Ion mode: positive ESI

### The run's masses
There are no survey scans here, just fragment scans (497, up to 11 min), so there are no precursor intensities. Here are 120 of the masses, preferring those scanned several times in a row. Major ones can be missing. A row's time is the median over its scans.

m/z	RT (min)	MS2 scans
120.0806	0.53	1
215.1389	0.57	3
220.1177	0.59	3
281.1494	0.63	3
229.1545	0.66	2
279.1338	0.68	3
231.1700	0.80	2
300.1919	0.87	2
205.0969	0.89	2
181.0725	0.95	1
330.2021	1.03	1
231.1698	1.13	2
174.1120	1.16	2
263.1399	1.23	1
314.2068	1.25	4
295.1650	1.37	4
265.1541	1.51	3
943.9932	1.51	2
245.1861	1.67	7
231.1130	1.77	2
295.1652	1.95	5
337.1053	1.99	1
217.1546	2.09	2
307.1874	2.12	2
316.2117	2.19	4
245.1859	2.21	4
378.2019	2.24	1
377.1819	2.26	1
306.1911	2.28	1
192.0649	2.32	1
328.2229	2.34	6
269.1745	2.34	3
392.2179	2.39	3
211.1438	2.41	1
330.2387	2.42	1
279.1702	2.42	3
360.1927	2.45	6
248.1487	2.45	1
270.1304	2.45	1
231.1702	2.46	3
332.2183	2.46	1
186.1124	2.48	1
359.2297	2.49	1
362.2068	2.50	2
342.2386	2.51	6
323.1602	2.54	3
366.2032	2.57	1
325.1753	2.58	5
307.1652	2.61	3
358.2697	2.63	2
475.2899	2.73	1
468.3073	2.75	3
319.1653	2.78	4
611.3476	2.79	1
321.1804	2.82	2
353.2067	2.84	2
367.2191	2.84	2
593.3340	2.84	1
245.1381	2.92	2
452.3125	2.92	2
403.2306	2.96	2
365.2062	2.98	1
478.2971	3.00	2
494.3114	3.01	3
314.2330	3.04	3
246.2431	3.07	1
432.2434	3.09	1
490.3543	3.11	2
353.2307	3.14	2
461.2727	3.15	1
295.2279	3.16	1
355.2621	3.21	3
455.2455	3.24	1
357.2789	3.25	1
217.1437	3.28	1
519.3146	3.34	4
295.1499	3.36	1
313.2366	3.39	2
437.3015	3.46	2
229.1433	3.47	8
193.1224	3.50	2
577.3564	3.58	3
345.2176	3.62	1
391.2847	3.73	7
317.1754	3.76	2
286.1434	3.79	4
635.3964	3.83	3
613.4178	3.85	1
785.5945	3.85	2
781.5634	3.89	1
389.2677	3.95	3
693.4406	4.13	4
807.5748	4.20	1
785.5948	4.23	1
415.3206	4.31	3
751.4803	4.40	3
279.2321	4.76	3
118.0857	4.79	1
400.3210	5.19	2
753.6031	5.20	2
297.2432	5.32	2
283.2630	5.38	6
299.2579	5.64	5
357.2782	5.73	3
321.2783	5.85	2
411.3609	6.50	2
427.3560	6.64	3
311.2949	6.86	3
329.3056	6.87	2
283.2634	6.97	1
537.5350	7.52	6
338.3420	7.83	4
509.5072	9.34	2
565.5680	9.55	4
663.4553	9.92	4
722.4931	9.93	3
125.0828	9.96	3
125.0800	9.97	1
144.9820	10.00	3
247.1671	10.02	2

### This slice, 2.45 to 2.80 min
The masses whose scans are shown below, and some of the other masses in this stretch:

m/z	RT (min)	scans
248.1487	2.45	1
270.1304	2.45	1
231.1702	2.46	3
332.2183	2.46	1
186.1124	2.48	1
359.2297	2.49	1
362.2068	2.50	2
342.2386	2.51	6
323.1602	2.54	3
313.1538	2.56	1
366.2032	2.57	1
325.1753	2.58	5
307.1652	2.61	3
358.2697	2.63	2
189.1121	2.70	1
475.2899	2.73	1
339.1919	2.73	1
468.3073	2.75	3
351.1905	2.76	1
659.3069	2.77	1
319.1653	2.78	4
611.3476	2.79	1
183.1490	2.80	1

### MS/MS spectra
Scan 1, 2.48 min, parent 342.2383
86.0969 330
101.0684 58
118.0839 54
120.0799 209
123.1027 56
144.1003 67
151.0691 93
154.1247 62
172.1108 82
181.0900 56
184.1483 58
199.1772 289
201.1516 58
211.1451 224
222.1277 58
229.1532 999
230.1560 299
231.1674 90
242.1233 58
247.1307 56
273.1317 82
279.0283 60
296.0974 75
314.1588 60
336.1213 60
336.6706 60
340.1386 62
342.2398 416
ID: Likely formula C17H31N3O4 ([M+H]+, ion C17H32N3O4+).
Fragment ions:
86.0969 = C5H12N+
120.0799 = C8H10N+
172.1108 = C12H14N+
211.1451 = C11H19N2O2+
229.1532 = C11H21N2O3+
342.2398 = C17H32N3O4+ (precursor)

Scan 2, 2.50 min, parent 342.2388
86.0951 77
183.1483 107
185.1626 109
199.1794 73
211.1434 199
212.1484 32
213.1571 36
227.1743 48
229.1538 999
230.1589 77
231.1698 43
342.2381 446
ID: Tentatively diprotin A, CCC(C)C(N)C(=O)N1CCCC1C(=O)NC(C(=O)O)C(C)CC or a related isomer (C17H31N3O4, [M+H]+). Likely class: Carboxylic acids and derivatives.
Ranked candidates for C17H31N3O4 [M+H]+:
16% diprotin A, CCC(C)C(N)C(=O)N1CCCC1C(=O)NC(C(=O)O)C(C)CC
84% something else
Fragment ions:
183.1483 = C10H19N2O+
199.1794 = C11H23N2O+
211.1434 = C11H19N2O2+
227.1743 = C12H23N2O2+
229.1538 = C11H21N2O3+
231.1698 = C11H23N2O3+
342.2381 = C17H32N3O4+ (precursor)

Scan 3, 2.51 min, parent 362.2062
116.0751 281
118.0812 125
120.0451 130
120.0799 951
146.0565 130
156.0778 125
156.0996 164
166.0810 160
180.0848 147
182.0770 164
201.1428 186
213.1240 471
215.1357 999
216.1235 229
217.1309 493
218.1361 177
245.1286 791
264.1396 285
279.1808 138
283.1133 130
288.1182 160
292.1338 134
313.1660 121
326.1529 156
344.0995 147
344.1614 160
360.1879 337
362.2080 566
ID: Best ion formula, uncertain: C19H28N3O4+.
Ranked candidates for C19H27N3O4 [M+H]+:
22% Phe-Pro-Val, CC(C)C(NC(=O)C1CCCN1C(=O)C(N)Cc1ccccc1)C(=O)O
78% something else
Fragment ions:
120.0451 = C7H6NO+
120.0799 = C8H10N+
146.0565 = C4H8N3O3+
166.0810 = C4H12N3O4+
213.1240 = C10H17N2O3+
216.1235 = C10H18NO4+
245.1286 = C14H17N2O2+
264.1396 = C18H18NO+
279.1808 = C16H25NO3+•
362.2080 = C19H28N3O4+ (precursor)

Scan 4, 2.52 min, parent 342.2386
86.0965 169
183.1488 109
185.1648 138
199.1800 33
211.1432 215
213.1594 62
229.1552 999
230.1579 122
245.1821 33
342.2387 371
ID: Level 3: C17H31N3O4 | [M+H]+ | diprotin A or isomer | CCC(C)C(N)C(=O)N1CCCC1C(=O)NC(C(=O)O)C(C)CC. (Carboxylic acids and derivatives).
Fragment ions:
86.0965 = C5H12N+
183.1488 = C10H19N2O+
211.1432 = C11H19N2O2+
229.1552 = C11H21N2O3+
342.2387 = C17H32N3O4+ (precursor)

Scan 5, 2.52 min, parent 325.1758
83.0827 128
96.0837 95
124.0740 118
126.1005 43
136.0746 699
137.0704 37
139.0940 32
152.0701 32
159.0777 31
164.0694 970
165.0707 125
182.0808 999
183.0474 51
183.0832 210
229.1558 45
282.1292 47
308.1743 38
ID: Best ion formula, uncertain: C16H25N2O5+. This scan alone may not settle the call.
Fragment ions:
136.0746 = C8H10NO+
164.0694 = C9H10NO2+
182.0808 = C9H12NO3+
229.1558 = C11H21N2O3+ (loss of C5H4O2)

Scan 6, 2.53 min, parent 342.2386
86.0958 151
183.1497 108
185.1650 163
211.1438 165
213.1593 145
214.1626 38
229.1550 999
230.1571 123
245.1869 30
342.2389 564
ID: Formula C17H31N3O4, ion [M+H]+. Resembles diprotin A (CCC(C)C(N)C(=O)N1CCCC1C(=O)NC(C(=O)O)C(C)CC) but not peak for peak; possibly an isomer. Belongs to Organic acids and derivatives > Carboxylic acids and derivatives.
Fragment ions:
86.0958 = C5H12N+
183.1497 = C10H19N2O+
211.1438 = C11H19N2O2+
229.1550 = C11H21N2O3+
342.2389 = C17H32N3O4+ (precursor)

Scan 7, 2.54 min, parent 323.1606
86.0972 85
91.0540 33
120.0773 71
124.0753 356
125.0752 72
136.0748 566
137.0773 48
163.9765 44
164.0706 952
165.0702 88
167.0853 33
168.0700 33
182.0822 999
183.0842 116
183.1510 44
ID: Best ion formula, uncertain: C16H23N2O5+.
Fragment ions:
86.0972 = C5H12N+
124.0753 = C7H10NO+
136.0748 = C8H10NO+
164.0706 = C9H10NO2+
165.0702 = C13H9+
182.0822 = C9H12NO3+

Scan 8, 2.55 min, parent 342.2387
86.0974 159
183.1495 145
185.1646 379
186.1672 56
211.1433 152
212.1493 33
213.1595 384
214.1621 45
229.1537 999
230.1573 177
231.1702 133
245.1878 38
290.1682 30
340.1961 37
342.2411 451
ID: Tentatively diprotin A, CCC(C)C(N)C(=O)N1CCCC1C(=O)NC(C(=O)O)C(C)CC or a related isomer (C17H31N3O4, [M+H]+). Likely class: Carboxylic acids and derivatives.
Ranked candidates for C17H31N3O4 [M+H]+:
15% diprotin A, CCC(C)C(N)C(=O)N1CCCC1C(=O)NC(C(=O)O)C(C)CC
85% something else
Fragment ions:
86.0974 = C5H12N+
183.1495 = C10H19N2O+
185.1646 = C10H21N2O+
211.1433 = C11H19N2O2+
213.1595 = C11H21N2O2+
229.1537 = C11H21N2O3+
231.1702 = C11H23N2O3+
342.2411 = C17H32N3O4+ (precursor)

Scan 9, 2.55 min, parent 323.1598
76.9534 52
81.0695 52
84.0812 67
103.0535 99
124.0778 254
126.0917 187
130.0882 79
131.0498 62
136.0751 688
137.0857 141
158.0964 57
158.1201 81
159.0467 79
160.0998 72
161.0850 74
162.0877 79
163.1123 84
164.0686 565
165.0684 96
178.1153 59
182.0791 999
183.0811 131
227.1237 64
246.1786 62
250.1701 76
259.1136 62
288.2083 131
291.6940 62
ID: Best ion formula, uncertain: C16H23N2O5+. This scan alone may not settle the call.

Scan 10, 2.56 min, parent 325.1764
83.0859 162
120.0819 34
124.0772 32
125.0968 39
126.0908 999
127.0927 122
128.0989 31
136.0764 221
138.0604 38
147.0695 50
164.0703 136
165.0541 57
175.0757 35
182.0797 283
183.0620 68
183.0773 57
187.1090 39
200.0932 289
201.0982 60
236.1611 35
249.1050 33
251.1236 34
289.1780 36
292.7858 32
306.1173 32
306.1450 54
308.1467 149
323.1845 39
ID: Best ion formula, uncertain: C16H25N2O5+.
Fragment ions:
83.0859 = C6H11+
126.0908 = C7H12NO+
136.0764 = C8H10NO+
164.0703 = C9H10NO2+
165.0541 = C9H9O3+
183.0773 = C8H11N2O3+

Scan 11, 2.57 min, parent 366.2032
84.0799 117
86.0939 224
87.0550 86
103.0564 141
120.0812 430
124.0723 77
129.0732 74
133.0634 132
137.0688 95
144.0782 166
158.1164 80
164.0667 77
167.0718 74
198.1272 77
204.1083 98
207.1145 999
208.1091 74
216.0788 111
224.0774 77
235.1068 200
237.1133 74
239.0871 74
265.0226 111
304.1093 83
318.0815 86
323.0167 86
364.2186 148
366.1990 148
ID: Likely formula C18H27N3O5 ([M+H]+, ion C18H28N3O5+).

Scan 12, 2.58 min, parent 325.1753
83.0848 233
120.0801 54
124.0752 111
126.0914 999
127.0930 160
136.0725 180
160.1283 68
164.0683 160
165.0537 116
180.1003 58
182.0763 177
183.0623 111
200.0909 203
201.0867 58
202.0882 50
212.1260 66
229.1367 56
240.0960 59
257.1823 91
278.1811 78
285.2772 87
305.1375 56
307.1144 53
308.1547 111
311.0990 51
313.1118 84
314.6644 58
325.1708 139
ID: Best ion formula, uncertain: C16H25N2O5+.
Fragment ions:
83.0848 = C6H11+
120.0801 = C8H10N+
124.0752 = C7H10NO+
126.0914 = C7H12NO+
165.0537 = C9H9O3+
200.0909 = C9H14NO4+
201.0867 = C8H13N2O4+

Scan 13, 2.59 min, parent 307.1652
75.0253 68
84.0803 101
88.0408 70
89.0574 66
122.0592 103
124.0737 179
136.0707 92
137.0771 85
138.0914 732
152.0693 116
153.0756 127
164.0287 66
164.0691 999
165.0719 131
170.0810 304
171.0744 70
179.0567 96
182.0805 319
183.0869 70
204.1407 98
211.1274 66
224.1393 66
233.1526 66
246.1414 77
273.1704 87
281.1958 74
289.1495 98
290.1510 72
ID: Likely formula C16H22N2O4 ([M+H]+, ion C16H23N2O4+).
Fragment ions:
84.0803 = C5H10N+
122.0592 = C7H8NO+
138.0914 = C8H12NO+
170.0810 = C8H12NO3+
182.0805 = C9H12NO3+
233.1526 = C15H21O2+ (loss of CH2N2O2)

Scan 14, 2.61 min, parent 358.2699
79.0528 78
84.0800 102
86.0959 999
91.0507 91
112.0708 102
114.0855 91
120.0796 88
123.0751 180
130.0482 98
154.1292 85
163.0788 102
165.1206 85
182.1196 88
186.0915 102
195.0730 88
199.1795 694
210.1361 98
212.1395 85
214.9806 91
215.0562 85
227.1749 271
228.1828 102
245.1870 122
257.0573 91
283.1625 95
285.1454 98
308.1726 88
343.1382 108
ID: Best ion formula, uncertain: C18H36N3O4+.
Ranked candidates for C18H35N3O4 [M+H]+:
17% Leu-leu-leu, CC(C)CC(N)C(=O)NC(CC(C)C)C(=O)NC(CC(C)C)C(=O)O
7% Ile-Ile-Ile, CCC(C)C(N)C(=O)NC(C(=O)NC(C(=O)O)C(C)CC)C(C)CC
6% Leu-Ile-Ile, CCC(C)C(NC(=O)C(NC(=O)C(N)CC(C)C)C(C)CC)C(=O)O
4% Leu-Leu-Ile, CCC(C)C(NC(=O)C(CC(C)C)NC(=O)C(N)CC(C)C)C(=O)O
4% Ile-Leu-Leu, CCC(C)C(N)C(=O)NC(CC(C)C)C(=O)NC(CC(C)C)C(=O)O
62% something else
Fragment ions:
84.0800 = C5H10N+
86.0959 = C5H12N+
91.0507 = C2H7N2O2+
120.0796 = C8H10N+
186.0915 = C12H12NO+
199.1795 = C11H23N2O+
212.1395 = C10H18N3O2+
227.1749 = C12H23N2O2+
245.1870 = C12H25N2O3+

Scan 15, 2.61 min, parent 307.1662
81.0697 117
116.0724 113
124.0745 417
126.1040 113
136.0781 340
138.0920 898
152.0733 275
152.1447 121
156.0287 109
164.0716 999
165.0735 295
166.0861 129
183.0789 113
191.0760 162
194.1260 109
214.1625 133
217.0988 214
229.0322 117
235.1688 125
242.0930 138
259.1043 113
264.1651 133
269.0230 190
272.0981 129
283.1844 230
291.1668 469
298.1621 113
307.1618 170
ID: Best ion formula, uncertain: C16H23N2O4+. This scan alone may not settle the call.

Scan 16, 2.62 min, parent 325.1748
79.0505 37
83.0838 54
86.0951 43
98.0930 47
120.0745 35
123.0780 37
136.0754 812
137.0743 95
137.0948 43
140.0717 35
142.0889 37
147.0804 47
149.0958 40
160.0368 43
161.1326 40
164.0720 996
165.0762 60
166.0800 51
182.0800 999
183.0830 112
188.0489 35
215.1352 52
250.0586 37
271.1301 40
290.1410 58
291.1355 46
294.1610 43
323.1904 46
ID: Likely formula C16H24N2O5 ([M+H]+, ion C16H25N2O5+). This scan alone may not settle the call.
Fragment ions:
136.0754 = C8H10NO+
147.0804 = C10H11O+
182.0800 = C9H12NO3+
291.1355 = C15H19N2O4+

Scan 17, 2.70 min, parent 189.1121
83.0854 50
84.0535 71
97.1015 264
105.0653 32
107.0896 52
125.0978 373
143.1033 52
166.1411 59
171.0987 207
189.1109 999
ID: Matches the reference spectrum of Azelaic acid. Formula C9H16O4, ion [M+H]+, structure O=C(O)CCCCCCCC(=O)O. Lipid shorthand: FA 9:1;O2. Stereochemistry is not determined. (Lipids and lipid-like molecules > Fatty Acyls).
Fragment ions:
83.0854 = C6H11+
97.1015 = C7H13+ (loss of C2H4O4)
189.1109 = C9H17O4+ (precursor)

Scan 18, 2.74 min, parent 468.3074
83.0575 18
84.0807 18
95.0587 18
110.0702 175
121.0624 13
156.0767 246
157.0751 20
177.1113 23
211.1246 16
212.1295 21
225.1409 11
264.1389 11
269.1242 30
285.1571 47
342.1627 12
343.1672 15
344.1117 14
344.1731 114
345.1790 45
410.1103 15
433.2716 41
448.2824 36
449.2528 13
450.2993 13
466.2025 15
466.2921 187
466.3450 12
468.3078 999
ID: Likely formula C24H41N3O6 ([M+H]+, ion C24H42N3O6+). Likely class: Carboxylic acids and derivatives.
Ranked candidates for C24H41N3O6 [M+H]+:
15% CCCCCCCCC1OOC(CCCCCCCC(=O)NC(Cc2cnc[nH]2)C(=O)O)O1 (in silico)
85% something else
Fragment ions:
84.0807 = C5H10N+
110.0702 = C5H8N3+
156.0767 = C6H10N3O2+
157.0751 = C10H9N2+
269.1242 = C13H19NO5+•
285.1571 = C14H23NO5+•
433.2716 = C24H37N2O5+ (loss of H2O + NH3)
468.3078 = C24H42N3O6+ (precursor)

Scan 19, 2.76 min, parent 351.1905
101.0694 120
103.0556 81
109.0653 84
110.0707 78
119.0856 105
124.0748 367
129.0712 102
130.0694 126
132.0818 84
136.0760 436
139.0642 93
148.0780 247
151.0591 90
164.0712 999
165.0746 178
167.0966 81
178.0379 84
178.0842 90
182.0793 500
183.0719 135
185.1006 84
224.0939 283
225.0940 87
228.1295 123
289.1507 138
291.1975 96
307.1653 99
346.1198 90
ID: Best ion formula, uncertain: C18H27N2O5+. This scan alone may not settle the call.

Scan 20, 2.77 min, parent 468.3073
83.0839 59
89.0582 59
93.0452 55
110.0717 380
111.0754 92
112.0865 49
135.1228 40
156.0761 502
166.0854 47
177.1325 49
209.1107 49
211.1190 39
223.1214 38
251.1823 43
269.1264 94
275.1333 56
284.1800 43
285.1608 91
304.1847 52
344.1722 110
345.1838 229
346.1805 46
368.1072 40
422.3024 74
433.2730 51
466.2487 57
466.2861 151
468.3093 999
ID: Best ion formula, uncertain: C24H42N3O6+.
Fragment ions:
93.0452 = C5H5N2+
110.0717 = C5H8N3+
112.0865 = C5H10N3+
156.0761 = C6H10N3O2+
166.0854 = C9H12NO2+
223.1214 = C15H15N2+
269.1264 = C13H19NO5+•
284.1800 = C10H26N3O6+
304.1847 = C13H26N3O5+
422.3024 = C23H40N3O4+ (loss of CH2O2)
468.3093 = C24H42N3O6+ (precursor)

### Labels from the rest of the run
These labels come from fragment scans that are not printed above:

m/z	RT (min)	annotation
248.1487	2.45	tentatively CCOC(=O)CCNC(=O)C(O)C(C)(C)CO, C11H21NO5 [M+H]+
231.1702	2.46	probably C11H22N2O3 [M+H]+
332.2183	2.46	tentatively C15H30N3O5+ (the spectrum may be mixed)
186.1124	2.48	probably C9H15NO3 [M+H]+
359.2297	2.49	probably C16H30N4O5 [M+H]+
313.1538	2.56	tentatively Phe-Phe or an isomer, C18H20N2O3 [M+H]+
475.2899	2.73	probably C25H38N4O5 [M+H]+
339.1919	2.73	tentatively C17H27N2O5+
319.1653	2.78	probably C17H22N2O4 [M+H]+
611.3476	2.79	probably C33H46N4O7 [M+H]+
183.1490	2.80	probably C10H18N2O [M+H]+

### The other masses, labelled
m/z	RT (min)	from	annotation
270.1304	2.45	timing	probably [M+Na]+ of the molecule that gives 248.1487 (tentatively CCOC(=O)CCNC(=O)C(O)C(C)(C)CO)
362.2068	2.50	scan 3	tentatively C19H28N3O4+
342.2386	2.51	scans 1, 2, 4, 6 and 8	tentatively diprotin A or an isomer, C17H31N3O4 [M+H]+
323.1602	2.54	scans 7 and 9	tentatively C16H23N2O5+
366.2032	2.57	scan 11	probably C18H27N3O5 [M+H]+
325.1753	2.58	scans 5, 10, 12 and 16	probably C16H24N2O5 [M+H]+
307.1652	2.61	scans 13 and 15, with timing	probably [M+H-H2O]+ of the molecule that gives 325.1753 (C16H24N2O5)
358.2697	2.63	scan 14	tentatively C18H36N3O4+
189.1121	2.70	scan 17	putatively Azelaic acid, C9H16O4 [M+H]+
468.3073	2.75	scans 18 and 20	probably C24H41N3O6 [M+H]+
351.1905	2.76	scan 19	tentatively C18H27N2O5+
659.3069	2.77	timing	probably [2M+Na]+ of the molecule that gives 319.1653 (C17H22N2O4)

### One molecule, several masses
- At 2.45 min, 2 masses probably come from one molecule, tentatively CCOC(=O)CCNC(=O)C(O)C(C)(C)CO (C11H21NO5): 248.1487 [M+H]+ and 270.1304 [M+Na]+.
- At 2.58 min, 2 masses probably come from one molecule, C16H24N2O5: 325.1753 [M+H]+ and 307.1652 [M+H-H2O]+.
- At 2.78 min, 2 masses probably come from one molecule, C17H22N2O4: 319.1653 [M+H]+ and 659.3069 [2M+Na]+.